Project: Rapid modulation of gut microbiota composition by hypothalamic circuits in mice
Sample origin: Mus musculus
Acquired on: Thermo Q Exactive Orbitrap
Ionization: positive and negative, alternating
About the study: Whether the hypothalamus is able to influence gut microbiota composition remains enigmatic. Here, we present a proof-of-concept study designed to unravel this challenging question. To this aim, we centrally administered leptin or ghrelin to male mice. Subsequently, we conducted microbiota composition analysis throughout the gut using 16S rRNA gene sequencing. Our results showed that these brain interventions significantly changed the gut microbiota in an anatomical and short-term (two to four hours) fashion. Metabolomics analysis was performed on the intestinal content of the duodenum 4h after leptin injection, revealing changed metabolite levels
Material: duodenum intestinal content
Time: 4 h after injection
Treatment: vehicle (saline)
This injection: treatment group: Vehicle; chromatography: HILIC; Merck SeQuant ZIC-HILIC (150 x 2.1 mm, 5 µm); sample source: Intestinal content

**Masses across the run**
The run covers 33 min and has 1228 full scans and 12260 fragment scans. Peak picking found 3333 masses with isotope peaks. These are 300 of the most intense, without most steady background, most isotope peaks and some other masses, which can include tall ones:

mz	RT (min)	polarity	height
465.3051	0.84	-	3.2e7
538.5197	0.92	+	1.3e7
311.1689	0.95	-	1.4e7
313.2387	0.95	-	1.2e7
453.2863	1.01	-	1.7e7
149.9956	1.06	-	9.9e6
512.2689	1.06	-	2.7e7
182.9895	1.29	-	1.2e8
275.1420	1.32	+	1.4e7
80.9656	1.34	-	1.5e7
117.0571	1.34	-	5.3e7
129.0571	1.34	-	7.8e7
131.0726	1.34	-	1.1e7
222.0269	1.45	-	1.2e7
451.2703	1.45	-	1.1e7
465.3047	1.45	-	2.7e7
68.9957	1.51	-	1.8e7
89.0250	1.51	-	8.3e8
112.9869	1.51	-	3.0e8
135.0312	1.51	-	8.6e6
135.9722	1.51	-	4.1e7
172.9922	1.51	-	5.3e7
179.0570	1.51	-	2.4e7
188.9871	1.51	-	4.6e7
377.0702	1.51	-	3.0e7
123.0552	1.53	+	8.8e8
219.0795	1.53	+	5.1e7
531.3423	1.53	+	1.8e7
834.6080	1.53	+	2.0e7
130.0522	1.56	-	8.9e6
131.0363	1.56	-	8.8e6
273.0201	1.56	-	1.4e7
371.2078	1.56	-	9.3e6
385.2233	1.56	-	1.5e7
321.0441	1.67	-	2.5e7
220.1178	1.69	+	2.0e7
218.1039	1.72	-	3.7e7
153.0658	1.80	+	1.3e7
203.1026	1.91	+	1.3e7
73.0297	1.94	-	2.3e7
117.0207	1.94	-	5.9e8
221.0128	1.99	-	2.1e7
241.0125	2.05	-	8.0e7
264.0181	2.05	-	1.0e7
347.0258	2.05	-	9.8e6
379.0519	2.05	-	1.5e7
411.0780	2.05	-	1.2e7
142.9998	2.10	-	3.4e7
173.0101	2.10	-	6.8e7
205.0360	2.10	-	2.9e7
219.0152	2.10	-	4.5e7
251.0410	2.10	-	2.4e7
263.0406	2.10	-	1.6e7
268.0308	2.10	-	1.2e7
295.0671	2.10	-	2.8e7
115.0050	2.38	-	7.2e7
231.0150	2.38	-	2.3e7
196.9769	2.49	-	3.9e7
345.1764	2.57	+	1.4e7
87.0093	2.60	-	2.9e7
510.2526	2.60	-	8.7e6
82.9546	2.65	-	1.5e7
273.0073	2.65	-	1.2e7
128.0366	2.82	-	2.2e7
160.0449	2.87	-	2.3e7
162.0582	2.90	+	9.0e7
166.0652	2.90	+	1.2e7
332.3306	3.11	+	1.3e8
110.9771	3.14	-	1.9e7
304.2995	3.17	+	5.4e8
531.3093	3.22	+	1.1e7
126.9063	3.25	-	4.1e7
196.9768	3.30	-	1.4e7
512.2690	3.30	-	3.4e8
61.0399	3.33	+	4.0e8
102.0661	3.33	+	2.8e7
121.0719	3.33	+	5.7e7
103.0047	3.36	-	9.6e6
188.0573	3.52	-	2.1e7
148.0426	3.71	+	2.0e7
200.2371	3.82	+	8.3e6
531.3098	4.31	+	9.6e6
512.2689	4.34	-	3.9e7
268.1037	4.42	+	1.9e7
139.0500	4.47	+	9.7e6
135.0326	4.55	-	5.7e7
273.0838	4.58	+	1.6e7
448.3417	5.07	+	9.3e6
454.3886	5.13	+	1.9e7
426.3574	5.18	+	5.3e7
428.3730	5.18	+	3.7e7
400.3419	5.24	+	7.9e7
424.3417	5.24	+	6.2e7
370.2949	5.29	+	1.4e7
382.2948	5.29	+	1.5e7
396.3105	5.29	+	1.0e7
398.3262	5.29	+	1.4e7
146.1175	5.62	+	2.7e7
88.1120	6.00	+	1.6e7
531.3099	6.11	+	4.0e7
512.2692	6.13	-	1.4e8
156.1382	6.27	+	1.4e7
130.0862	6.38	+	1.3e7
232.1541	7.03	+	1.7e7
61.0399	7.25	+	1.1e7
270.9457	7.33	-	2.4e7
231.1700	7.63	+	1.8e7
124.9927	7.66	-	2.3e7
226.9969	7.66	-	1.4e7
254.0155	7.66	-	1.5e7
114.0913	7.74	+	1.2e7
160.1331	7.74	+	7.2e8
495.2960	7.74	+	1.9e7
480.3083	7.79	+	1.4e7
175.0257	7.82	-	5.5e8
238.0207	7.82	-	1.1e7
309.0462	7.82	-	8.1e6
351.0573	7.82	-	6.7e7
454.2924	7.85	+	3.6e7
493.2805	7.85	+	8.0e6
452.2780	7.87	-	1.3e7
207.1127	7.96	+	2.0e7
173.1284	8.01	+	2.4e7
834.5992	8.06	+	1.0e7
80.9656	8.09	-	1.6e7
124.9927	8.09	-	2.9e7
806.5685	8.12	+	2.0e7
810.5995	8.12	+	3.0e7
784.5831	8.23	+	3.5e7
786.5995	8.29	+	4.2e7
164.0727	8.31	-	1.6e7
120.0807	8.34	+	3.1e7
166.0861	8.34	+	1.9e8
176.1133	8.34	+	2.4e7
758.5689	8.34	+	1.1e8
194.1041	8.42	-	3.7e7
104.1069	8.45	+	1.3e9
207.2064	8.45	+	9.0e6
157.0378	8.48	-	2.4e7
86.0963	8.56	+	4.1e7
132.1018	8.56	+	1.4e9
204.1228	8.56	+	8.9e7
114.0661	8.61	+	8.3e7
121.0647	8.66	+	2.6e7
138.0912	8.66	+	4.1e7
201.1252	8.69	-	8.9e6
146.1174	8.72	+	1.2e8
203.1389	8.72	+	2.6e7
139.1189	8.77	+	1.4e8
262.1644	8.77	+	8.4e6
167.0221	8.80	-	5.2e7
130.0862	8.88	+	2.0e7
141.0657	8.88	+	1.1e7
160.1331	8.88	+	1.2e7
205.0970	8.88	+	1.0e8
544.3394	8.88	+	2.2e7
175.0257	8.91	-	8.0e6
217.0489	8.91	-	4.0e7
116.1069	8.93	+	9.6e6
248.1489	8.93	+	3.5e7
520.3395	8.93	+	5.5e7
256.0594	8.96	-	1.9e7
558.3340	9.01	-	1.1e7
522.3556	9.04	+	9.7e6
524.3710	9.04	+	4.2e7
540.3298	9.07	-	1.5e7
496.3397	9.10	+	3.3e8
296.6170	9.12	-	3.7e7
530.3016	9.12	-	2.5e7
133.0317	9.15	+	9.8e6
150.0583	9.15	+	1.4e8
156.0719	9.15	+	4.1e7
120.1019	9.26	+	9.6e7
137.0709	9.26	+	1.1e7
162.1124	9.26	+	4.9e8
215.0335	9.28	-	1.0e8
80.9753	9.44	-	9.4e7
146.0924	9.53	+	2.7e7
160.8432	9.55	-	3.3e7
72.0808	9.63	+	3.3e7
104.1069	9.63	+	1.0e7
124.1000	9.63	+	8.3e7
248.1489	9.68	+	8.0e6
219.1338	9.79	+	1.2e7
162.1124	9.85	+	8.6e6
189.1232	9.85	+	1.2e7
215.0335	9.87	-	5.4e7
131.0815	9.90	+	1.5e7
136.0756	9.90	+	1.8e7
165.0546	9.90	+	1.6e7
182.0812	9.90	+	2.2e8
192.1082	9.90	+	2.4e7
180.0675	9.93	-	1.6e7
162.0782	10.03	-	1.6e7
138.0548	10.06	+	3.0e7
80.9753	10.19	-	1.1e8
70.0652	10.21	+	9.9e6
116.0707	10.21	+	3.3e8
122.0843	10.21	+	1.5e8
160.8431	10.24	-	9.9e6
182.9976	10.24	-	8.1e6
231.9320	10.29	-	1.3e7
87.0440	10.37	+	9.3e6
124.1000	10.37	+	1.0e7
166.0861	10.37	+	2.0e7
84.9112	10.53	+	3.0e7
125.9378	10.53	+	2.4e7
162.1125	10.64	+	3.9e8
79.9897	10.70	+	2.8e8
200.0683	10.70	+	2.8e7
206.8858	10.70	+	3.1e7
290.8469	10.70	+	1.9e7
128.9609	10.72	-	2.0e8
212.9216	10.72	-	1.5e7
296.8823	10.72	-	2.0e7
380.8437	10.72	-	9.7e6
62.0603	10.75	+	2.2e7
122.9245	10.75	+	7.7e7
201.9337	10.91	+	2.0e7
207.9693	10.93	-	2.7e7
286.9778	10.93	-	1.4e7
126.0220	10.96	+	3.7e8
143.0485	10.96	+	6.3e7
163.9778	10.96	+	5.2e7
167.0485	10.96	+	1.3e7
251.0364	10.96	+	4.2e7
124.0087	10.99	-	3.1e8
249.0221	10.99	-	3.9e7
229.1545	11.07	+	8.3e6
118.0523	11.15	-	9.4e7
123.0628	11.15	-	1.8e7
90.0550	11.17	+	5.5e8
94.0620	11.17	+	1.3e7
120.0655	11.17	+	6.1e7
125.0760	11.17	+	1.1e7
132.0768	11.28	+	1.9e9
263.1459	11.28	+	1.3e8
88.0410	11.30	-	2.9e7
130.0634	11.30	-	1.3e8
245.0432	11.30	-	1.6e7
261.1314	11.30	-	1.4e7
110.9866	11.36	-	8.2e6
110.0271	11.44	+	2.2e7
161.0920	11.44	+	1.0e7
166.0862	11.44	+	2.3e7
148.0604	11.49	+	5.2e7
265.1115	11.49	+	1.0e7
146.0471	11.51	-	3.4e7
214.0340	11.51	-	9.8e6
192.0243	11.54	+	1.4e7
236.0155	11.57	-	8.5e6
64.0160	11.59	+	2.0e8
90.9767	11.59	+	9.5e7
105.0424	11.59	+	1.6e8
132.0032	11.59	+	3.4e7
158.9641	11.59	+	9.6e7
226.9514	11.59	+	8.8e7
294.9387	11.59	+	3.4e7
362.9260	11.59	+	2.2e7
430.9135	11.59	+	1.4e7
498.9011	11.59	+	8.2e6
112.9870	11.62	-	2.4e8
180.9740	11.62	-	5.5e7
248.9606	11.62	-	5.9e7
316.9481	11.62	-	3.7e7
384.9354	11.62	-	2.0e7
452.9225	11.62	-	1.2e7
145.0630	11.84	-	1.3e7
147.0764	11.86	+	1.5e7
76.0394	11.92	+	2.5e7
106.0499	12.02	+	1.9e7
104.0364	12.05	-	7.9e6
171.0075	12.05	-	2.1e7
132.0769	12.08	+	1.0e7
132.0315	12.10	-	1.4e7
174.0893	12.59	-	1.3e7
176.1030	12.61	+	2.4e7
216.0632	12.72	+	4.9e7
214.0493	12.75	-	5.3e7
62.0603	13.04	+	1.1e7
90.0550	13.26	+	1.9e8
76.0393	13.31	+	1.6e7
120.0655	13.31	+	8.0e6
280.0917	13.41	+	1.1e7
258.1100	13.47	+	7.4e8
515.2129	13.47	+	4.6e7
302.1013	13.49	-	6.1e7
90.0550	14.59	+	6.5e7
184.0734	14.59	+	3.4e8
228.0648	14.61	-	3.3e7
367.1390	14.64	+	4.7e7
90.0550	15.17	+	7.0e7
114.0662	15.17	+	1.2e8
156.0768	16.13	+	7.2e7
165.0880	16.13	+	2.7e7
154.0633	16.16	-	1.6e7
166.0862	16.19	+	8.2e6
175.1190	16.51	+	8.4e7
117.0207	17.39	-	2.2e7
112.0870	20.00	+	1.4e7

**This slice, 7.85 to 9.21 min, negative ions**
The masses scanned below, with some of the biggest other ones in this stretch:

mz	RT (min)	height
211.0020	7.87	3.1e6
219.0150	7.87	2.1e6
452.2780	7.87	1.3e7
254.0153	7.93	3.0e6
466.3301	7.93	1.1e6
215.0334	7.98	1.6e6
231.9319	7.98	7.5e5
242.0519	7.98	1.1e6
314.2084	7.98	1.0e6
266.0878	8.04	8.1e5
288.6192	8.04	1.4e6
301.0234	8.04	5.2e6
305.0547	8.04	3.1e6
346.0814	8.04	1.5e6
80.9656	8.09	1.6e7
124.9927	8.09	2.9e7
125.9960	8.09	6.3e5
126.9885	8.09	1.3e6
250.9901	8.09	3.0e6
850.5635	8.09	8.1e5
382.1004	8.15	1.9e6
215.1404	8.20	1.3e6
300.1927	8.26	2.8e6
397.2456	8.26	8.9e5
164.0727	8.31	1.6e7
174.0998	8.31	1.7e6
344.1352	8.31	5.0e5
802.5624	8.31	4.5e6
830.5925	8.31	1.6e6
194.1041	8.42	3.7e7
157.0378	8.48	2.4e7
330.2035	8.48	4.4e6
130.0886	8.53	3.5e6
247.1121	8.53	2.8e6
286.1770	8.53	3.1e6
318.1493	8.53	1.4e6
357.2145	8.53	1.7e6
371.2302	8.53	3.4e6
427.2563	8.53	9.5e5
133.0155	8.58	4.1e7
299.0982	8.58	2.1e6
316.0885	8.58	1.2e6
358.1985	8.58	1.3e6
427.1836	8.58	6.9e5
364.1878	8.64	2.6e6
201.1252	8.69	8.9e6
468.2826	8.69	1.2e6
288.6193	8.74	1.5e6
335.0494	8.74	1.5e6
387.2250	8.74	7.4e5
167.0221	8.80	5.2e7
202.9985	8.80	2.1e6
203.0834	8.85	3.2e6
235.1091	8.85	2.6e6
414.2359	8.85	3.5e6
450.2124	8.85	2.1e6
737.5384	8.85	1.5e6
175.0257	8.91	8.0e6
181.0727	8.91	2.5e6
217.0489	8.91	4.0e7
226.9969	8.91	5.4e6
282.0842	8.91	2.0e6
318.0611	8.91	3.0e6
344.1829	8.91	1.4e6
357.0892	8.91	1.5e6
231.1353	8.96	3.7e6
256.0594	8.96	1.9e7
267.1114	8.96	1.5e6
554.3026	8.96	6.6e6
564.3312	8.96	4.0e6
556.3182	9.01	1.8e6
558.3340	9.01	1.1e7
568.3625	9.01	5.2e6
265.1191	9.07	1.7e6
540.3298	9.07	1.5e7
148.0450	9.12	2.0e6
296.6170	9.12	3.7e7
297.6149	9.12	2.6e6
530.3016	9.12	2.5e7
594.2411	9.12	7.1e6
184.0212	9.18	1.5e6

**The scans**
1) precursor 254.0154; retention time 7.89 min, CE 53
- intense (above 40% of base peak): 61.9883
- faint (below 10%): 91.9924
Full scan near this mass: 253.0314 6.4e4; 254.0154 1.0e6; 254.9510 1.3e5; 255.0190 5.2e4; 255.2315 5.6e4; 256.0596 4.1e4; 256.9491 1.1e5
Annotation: Formula candidates: C7H12NO5S2- 0.19.

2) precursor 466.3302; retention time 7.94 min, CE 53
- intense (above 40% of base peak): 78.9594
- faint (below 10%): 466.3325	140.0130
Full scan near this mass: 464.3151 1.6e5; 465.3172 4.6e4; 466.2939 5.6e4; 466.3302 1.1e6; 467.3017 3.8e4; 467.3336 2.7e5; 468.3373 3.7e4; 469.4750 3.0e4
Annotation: Tentatively the lipid LPE O-18:0 (C23H50NO6P, [M-H]-). (p = 0.65).
Assigned peaks: m/z 466.3325 precursor | m/z 78.9594 O3P-

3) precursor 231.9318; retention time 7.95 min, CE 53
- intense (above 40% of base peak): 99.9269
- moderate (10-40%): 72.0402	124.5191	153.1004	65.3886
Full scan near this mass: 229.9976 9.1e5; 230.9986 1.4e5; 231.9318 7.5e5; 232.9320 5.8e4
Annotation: Likely inorganic or metal-containing ion. This scan alone may not settle the call. (p = 0.78)

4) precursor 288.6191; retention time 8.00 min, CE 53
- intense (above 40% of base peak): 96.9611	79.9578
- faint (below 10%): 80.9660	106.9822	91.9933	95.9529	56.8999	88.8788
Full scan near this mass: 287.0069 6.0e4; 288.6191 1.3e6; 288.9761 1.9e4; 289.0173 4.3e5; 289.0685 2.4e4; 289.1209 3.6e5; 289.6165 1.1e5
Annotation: Likely multiply charged ion. This ion alone may not settle the call. (p = 0.90)

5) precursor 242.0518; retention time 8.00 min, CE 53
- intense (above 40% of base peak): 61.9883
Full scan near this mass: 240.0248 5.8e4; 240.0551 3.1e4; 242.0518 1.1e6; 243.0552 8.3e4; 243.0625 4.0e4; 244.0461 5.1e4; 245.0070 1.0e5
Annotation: Tentative composition C6H12NO9-. (p = 0.74)

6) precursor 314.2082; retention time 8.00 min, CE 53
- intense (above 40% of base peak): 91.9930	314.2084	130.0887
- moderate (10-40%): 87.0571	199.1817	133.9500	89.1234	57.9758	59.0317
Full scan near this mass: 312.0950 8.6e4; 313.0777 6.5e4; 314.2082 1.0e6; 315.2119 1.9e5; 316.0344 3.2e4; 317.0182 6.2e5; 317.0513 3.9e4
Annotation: Tentative composition C15H28N3O4-. This scan alone may not settle the call.

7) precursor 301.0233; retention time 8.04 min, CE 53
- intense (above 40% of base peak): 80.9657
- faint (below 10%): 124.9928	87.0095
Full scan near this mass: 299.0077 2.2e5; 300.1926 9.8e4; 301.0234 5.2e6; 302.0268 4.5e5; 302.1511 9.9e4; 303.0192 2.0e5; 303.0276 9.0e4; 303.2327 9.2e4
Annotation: Ion C8H13O10S-, likely [M-H]- of C8H14O10S; structure open. (p = 0.74).
Assigned peaks: m/z 80.9657 HO3S-

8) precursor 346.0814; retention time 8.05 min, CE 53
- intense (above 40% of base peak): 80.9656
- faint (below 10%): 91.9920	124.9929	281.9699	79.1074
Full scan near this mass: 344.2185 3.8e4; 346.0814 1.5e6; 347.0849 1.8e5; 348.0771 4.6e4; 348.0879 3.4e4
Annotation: Formula candidates: C10H20NO10S- 0.32.

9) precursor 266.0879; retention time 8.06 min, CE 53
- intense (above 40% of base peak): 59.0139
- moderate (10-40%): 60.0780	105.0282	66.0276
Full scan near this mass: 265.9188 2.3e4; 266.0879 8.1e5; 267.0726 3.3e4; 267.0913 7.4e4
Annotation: Tentative composition C9H16NO8-. (p = 0.76).
Assigned peaks: m/z 59.0139 C2H3O2-

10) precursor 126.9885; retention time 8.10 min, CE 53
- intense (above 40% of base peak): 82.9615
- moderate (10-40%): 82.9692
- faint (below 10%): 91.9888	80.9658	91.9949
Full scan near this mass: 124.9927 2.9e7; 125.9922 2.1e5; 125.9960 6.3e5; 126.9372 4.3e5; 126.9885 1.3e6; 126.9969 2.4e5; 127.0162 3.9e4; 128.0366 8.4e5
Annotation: Likely inorganic or metal-containing ion. (p = 0.80)

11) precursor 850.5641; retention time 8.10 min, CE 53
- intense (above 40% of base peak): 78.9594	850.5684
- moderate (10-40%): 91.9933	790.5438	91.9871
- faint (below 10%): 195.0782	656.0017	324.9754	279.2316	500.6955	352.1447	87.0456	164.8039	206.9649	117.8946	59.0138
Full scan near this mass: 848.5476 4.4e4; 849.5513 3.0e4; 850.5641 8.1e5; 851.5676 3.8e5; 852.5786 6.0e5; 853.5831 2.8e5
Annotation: Losses from the precursor: C2H4O2 to 790.5438. By mass alone: 87.0456 C4H7O2-, 59.0138 C2H3O2-.

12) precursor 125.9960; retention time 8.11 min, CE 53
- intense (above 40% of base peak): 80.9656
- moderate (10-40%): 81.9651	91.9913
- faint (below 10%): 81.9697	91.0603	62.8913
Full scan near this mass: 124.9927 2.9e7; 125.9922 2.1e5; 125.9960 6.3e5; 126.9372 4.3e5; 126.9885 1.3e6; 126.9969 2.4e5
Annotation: Likely inorganic or metal-containing ion. (p = 0.80)

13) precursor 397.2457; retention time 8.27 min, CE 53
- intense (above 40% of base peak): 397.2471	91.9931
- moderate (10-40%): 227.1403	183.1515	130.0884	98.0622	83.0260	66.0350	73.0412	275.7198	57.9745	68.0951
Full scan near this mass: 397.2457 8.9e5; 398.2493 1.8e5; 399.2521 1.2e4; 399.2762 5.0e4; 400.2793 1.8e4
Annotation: By mass alone: 73.0412 C2H5N2O-, 66.0350 C4H4N-.

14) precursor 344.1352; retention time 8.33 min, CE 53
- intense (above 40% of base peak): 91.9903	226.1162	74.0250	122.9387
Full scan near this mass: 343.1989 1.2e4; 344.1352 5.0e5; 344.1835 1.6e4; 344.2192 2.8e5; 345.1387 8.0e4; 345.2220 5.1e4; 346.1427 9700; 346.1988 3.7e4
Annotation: Composition C15H22NO8-; not identified further. This scan alone may not settle the call. (p = 0.95).
Possible structures for C15H23NO8 [M-H]- (probability): NC(Cc1ccccc1)C(=O)OC(O)C(O)C(O)C(O)C(O)CO 0.28 | O=C(O)C(Cc1ccccc1)NC(O)C(O)C(O)C(O)C(O)CO 0.06 | something else 0.66
Assigned peaks: m/z 74.0250 C2H4NO2-

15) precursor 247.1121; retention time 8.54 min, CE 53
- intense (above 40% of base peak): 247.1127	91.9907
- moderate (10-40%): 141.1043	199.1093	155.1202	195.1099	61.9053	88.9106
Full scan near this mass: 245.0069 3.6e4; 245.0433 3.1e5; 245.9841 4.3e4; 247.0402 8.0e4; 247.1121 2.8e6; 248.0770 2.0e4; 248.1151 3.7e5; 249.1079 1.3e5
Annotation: Likely CSCCC(NC(=O)C(N)C(C)C)C(=O)O or a close isomer (C10H20N2O3S, [M-H]-). This scan alone may not settle the call. (p = 0.78).
Assigned peaks: m/z 247.1127 precursor | m/z 199.1093 C9H15N2O3- | m/z 141.1043 C7H13N2O-

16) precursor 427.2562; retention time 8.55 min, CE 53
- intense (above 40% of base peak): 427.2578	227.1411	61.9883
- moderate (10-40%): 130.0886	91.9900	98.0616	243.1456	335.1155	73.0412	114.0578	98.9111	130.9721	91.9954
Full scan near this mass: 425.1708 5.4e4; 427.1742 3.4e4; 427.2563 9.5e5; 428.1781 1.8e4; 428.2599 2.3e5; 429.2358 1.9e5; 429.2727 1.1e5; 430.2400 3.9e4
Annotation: Composition C20H35N4O6-; not identified further. This scan alone may not settle the call. (p = 0.97).
Assigned peaks: m/z 427.2578 precursor | m/z 243.1456 C10H19N4O3- | m/z 227.1411 C11H19N2O3- | m/z 98.0616 C5H8NO- | m/z 73.0412 C2H5N2O-

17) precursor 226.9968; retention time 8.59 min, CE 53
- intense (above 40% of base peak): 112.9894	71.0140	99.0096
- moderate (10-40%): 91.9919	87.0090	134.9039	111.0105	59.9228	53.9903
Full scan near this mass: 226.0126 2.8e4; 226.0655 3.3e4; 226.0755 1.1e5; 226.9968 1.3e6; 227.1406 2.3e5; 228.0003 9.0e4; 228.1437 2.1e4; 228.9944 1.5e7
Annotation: Probably not a sample metabolite as such: magnesium adduct ion, MgC8H8O4Cl-. (p = 0.55)

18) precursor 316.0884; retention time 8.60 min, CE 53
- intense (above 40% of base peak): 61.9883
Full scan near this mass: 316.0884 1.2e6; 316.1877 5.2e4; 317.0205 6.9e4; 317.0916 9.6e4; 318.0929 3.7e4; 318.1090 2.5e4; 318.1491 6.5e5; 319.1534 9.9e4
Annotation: Formula candidates: C9H18NO11- 0.80.

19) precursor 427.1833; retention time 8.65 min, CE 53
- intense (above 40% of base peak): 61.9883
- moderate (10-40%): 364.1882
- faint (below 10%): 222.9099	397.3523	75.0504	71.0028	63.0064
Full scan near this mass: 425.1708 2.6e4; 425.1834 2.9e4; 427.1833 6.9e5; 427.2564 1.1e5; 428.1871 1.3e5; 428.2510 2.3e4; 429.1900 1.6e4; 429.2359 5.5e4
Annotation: Formula candidates: C18H27N4O8- 0.31.

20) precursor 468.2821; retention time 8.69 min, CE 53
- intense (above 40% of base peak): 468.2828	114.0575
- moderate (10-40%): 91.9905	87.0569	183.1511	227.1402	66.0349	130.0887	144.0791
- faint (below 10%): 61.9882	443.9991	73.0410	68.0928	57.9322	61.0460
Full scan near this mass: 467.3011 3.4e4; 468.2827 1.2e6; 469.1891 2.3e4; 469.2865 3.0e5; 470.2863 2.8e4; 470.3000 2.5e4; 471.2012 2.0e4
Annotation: By mass alone: 87.0569 C3H7N2O-, 73.0410 C2H5N2O-, 66.0349 C4H4N-.

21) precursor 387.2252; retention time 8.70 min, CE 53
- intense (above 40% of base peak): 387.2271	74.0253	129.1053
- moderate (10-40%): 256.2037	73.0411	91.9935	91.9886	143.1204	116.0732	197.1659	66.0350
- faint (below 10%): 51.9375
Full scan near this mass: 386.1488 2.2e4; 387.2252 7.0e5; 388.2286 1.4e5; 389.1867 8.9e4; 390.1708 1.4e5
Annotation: Composition C17H31N4O6-; not identified further. This scan alone may not settle the call.

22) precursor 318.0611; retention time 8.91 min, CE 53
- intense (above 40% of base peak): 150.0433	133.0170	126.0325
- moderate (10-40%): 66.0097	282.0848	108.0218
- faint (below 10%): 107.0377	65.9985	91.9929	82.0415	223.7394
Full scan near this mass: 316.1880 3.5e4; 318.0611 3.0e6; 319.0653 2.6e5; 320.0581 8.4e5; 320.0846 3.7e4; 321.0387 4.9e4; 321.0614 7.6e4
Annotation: Likely Guanosine, Nc1nc2c(ncn2C2OC(CO)C(O)C2O)c(=O)[nH]1 (C10H13N5O5, [M+Cl]-). (p = 0.84).
Possible structures for C10H13N5O5 [M+Cl]- (probability): Guanosine, Nc1nc2c(ncn2C2OC(CO)C(O)C2O)c(=O)[nH]1 0.84 | 7-beta-Ribofuranosylguanine, Nc1nc2ncn(C3OC(CO)C(O)C3O)c2c(=O)[nH]1 0.03 | something else 0.13
Assigned peaks: m/z 282.0848 C10H12N5O5- | m/z 133.0170 C4H6ClN2O- | m/z 126.0325 C3H9ClNO2- | m/z 108.0218 C3H7ClNO- | m/z 107.0377 C3H8ClN2- | m/z 65.9985 C3NO-

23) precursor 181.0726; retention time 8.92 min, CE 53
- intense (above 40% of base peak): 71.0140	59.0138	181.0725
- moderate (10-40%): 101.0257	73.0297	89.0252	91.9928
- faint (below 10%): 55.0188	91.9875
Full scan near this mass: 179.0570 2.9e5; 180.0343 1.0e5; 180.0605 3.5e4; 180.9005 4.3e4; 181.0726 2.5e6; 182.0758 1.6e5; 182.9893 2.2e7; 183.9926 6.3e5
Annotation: By mass alone: 73.0297 C3H5O2-, 59.0138 C2H3O2-.

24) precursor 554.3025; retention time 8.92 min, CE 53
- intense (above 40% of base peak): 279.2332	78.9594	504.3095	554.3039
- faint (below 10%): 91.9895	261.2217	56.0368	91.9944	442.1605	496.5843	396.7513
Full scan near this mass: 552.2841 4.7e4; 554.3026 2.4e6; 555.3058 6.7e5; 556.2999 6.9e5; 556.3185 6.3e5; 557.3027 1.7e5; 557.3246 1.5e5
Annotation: Tentatively the lipid LPC 18:2 (C26H50NO7P, [M+Cl]-). This scan alone may not settle the call. (p = 0.66).
Assigned peaks: m/z 554.3039 precursor | m/z 279.2332 C18H31O2-

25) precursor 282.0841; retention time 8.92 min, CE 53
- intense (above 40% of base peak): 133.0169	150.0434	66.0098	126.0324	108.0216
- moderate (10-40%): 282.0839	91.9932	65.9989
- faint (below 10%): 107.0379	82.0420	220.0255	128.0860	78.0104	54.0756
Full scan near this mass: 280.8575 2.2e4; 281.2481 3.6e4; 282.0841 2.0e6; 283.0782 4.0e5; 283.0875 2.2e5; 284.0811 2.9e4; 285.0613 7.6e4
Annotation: Comes out with scan 22, and together they fit one molecule, C10H13N5O5, as [M+Cl]- there and [M-H]- here. Level 2: Guanosine | C10H13N5O5 | [M-H]- | Nc1nc(=O)c2ncn(C3OC(CO)C(O)C3O)c2[nH]1.
Assigned peaks: m/z 282.0839 precursor | m/z 150.0434 C7H6N2O2-• | m/z 126.0324 C6H6O3-• | m/z 108.0216 C6H4O2-• | m/z 82.0420 C3H4N3- | m/z 78.0104 C3N3- | m/z 65.9989 C3NO-

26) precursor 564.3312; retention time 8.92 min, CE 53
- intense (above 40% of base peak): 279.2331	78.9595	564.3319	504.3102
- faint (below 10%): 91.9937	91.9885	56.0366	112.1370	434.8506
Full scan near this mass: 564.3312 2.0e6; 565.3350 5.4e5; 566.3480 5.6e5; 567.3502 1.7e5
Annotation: Appears at about the same time as scan 24, and the two masses fit one molecule, C26H50NO7P, as [M+Cl]- there and [M+HCOO]- here. Level 3: LPC 18:2 | C26H50NO7P | [M+HCOO]-.
Assigned peaks: m/z 564.3319 precursor | m/z 504.3102 C25H47NO7P- | m/z 279.2331 C18H31O2- | m/z 78.9595 O3P-

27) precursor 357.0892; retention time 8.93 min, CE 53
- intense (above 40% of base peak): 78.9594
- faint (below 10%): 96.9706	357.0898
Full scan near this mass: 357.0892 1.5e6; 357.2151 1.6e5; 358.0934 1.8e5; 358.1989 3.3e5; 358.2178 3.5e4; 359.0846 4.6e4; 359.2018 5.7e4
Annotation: Likely Phosphopantetheine, CC(C)(COP(=O)(O)O)C(O)C(=O)NCCC(=O)NCCS (C11H23N2O7PS, [M-H]-). (p = 0.79). Likely class: Organic phosphoric acids and derivatives.
Possible structures for C11H23N2O7PS [M-H]- (probability): Phosphopantetheine, CC(C)(COP(=O)(O)O)C(O)C(=O)NCCC(=O)NCCS 0.79 | something else 0.21
Assigned peaks: m/z 357.0898 precursor | m/z 96.9706 H2O4P- dihydrogen phosphate | m/z 78.9594 O3P- metaphosphate

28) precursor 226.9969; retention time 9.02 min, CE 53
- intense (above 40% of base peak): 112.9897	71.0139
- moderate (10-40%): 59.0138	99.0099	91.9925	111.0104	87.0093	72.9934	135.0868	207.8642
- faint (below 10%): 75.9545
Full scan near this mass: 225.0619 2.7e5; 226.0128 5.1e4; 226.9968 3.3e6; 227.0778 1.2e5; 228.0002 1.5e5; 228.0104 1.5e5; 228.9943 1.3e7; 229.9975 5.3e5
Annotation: Probably not a sample metabolite as such: magnesium adduct ion, MgC8H8O4Cl-. (p = 0.55)

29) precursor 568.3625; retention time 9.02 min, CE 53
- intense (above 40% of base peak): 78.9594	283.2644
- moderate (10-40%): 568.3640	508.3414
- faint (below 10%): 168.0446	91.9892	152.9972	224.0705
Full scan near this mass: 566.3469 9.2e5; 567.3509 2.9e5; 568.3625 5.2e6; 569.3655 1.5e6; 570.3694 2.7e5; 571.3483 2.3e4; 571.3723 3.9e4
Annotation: Level 3: LPC 18:0 | C26H54NO7P | [M+HCOO]-.
Assigned peaks: m/z 568.3640 precursor | m/z 508.3414 C25H51NO7P- | m/z 283.2644 C18H35O2- | m/z 78.9594 O3P-

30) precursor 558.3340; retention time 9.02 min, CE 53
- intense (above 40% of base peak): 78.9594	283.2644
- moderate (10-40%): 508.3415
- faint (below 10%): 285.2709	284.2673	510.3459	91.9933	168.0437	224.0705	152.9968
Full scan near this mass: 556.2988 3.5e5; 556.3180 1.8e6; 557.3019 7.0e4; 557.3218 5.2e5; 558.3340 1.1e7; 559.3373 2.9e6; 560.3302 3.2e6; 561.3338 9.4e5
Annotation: Elutes with scan 29, and together they fit one molecule, C26H54NO7P, as [M+HCOO]- there and [M+Cl]- here. Tentatively the lipid LPC 18:0 (C26H54NO7P, [M+Cl]-). (p = 0.60).
Assigned peaks: m/z 283.2644 C18H35O2-

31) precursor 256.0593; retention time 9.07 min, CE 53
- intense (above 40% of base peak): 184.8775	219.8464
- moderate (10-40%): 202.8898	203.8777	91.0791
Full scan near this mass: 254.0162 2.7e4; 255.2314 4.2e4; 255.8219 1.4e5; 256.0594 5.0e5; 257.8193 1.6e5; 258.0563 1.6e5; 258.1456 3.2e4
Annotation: Likely inorganic or metal-containing ion. This scan alone may not settle the call. (p = 0.78)

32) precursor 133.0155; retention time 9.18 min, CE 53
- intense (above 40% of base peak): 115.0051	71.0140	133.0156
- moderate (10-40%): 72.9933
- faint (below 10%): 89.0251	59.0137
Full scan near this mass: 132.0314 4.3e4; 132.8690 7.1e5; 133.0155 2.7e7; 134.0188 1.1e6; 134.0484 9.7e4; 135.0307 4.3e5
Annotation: Losses from the precursor: H2O to 115.0051. By mass alone: 72.9933 C2HO3-, 71.0140 C3H3O2-.

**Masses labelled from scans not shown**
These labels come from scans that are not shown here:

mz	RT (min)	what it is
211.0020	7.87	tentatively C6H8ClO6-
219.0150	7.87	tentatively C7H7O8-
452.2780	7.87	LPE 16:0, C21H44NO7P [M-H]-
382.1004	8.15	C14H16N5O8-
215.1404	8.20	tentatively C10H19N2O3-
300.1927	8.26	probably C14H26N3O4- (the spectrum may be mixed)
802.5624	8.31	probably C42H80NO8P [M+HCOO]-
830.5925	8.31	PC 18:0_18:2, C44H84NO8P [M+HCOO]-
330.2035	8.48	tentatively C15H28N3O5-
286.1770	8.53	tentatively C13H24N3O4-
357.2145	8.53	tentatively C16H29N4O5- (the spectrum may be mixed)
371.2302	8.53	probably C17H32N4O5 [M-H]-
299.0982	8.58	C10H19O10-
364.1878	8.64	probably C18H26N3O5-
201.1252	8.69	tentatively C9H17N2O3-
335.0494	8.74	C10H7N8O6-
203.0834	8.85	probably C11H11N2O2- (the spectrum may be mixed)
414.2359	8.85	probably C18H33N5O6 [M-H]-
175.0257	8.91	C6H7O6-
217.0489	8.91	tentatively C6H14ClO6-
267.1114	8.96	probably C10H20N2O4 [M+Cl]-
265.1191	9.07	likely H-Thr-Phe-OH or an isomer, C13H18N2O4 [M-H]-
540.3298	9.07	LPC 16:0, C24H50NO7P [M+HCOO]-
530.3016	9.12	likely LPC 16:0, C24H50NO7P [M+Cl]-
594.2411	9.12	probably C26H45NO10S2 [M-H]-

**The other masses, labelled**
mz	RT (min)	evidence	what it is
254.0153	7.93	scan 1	unknown
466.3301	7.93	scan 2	tentatively LPE O-18:0, C23H50NO6P [M-H]-
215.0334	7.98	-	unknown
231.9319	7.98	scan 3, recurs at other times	probably an inorganic or metal-containing ion (perhaps background, or a peak's tail)
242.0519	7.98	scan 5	tentatively C6H12NO9-
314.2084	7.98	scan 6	tentatively C15H28N3O4-
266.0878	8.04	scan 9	tentatively C9H16NO8-
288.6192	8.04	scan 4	probably a multiply charged ion
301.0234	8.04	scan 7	probably C8H14O10S [M-H]-
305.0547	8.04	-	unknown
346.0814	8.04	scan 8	unknown
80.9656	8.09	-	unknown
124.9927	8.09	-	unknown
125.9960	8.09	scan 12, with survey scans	probably an isotope peak of 124.9927
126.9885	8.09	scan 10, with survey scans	probably an isotope peak of 124.9927
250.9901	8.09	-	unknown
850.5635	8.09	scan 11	unknown
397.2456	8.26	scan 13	unknown
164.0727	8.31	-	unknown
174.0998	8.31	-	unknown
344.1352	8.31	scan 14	probably C15H22NO8-
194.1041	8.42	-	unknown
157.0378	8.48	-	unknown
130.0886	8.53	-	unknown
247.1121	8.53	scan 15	likely CSCCC(NC(=O)C(N)C(C)C)C(=O)O or an isomer, C10H20N2O3S [M-H]-
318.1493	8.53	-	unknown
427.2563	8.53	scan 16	probably C20H35N4O6-
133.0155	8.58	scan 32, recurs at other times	unknown (perhaps background, or a peak's tail)
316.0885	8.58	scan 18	unknown
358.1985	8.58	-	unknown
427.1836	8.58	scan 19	unknown
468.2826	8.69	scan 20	unknown
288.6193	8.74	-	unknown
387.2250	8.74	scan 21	probably C17H31N4O6-
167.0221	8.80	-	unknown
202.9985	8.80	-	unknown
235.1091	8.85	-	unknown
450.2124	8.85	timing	probably [M+Cl]- of the molecule that gives 414.2359 (C18H33N5O6)
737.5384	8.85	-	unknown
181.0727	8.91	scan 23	unknown
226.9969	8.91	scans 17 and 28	probably a magnesium adduct ion
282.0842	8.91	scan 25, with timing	probably [M-H]- of the molecule that gives 318.0611 (likely Guanosine)
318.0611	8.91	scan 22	likely Guanosine, C10H13N5O5 [M+Cl]-
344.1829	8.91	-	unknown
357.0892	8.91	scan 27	likely Phosphopantetheine, C11H23N2O7PS [M-H]-
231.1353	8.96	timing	probably [M-H]- of the molecule that gives 267.1114 (C10H20N2O4)
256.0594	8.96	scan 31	probably an inorganic or metal-containing ion
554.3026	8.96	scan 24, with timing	probably [M+Cl]- of the molecule that gives 564.3312 (LPC 18:2)
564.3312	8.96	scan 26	LPC 18:2, C26H50NO7P [M+HCOO]-
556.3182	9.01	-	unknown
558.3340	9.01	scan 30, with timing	probably [M+Cl]- of the molecule that gives 568.3625 (LPC 18:0)
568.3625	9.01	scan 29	LPC 18:0, C26H54NO7P [M+HCOO]-
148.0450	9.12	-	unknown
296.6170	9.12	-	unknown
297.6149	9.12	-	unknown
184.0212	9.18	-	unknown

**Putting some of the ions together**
- At 8.85 min, 2 masses probably come from one molecule, C18H33N5O6: 414.2359 [M-H]- and 450.2124 [M+Cl]-.
- At 8.91 min, 2 masses probably come from one molecule, likely Guanosine (C10H13N5O5): 318.0611 [M+Cl]- and 282.0842 [M-H]-.
- At 8.96 min, 2 masses probably come from one molecule, LPC 18:2 (C26H50NO7P): 564.3312 [M+HCOO]- and 554.3026 [M+Cl]-.
- At 8.96 min, 2 masses probably come from one molecule, C10H20N2O4: 267.1114 [M+Cl]- and 231.1353 [M-H]-.
- At 9.01 min, 2 masses probably come from one molecule, LPC 18:0 (C26H54NO7P): 568.3625 [M+HCOO]- and 558.3340 [M+Cl]-.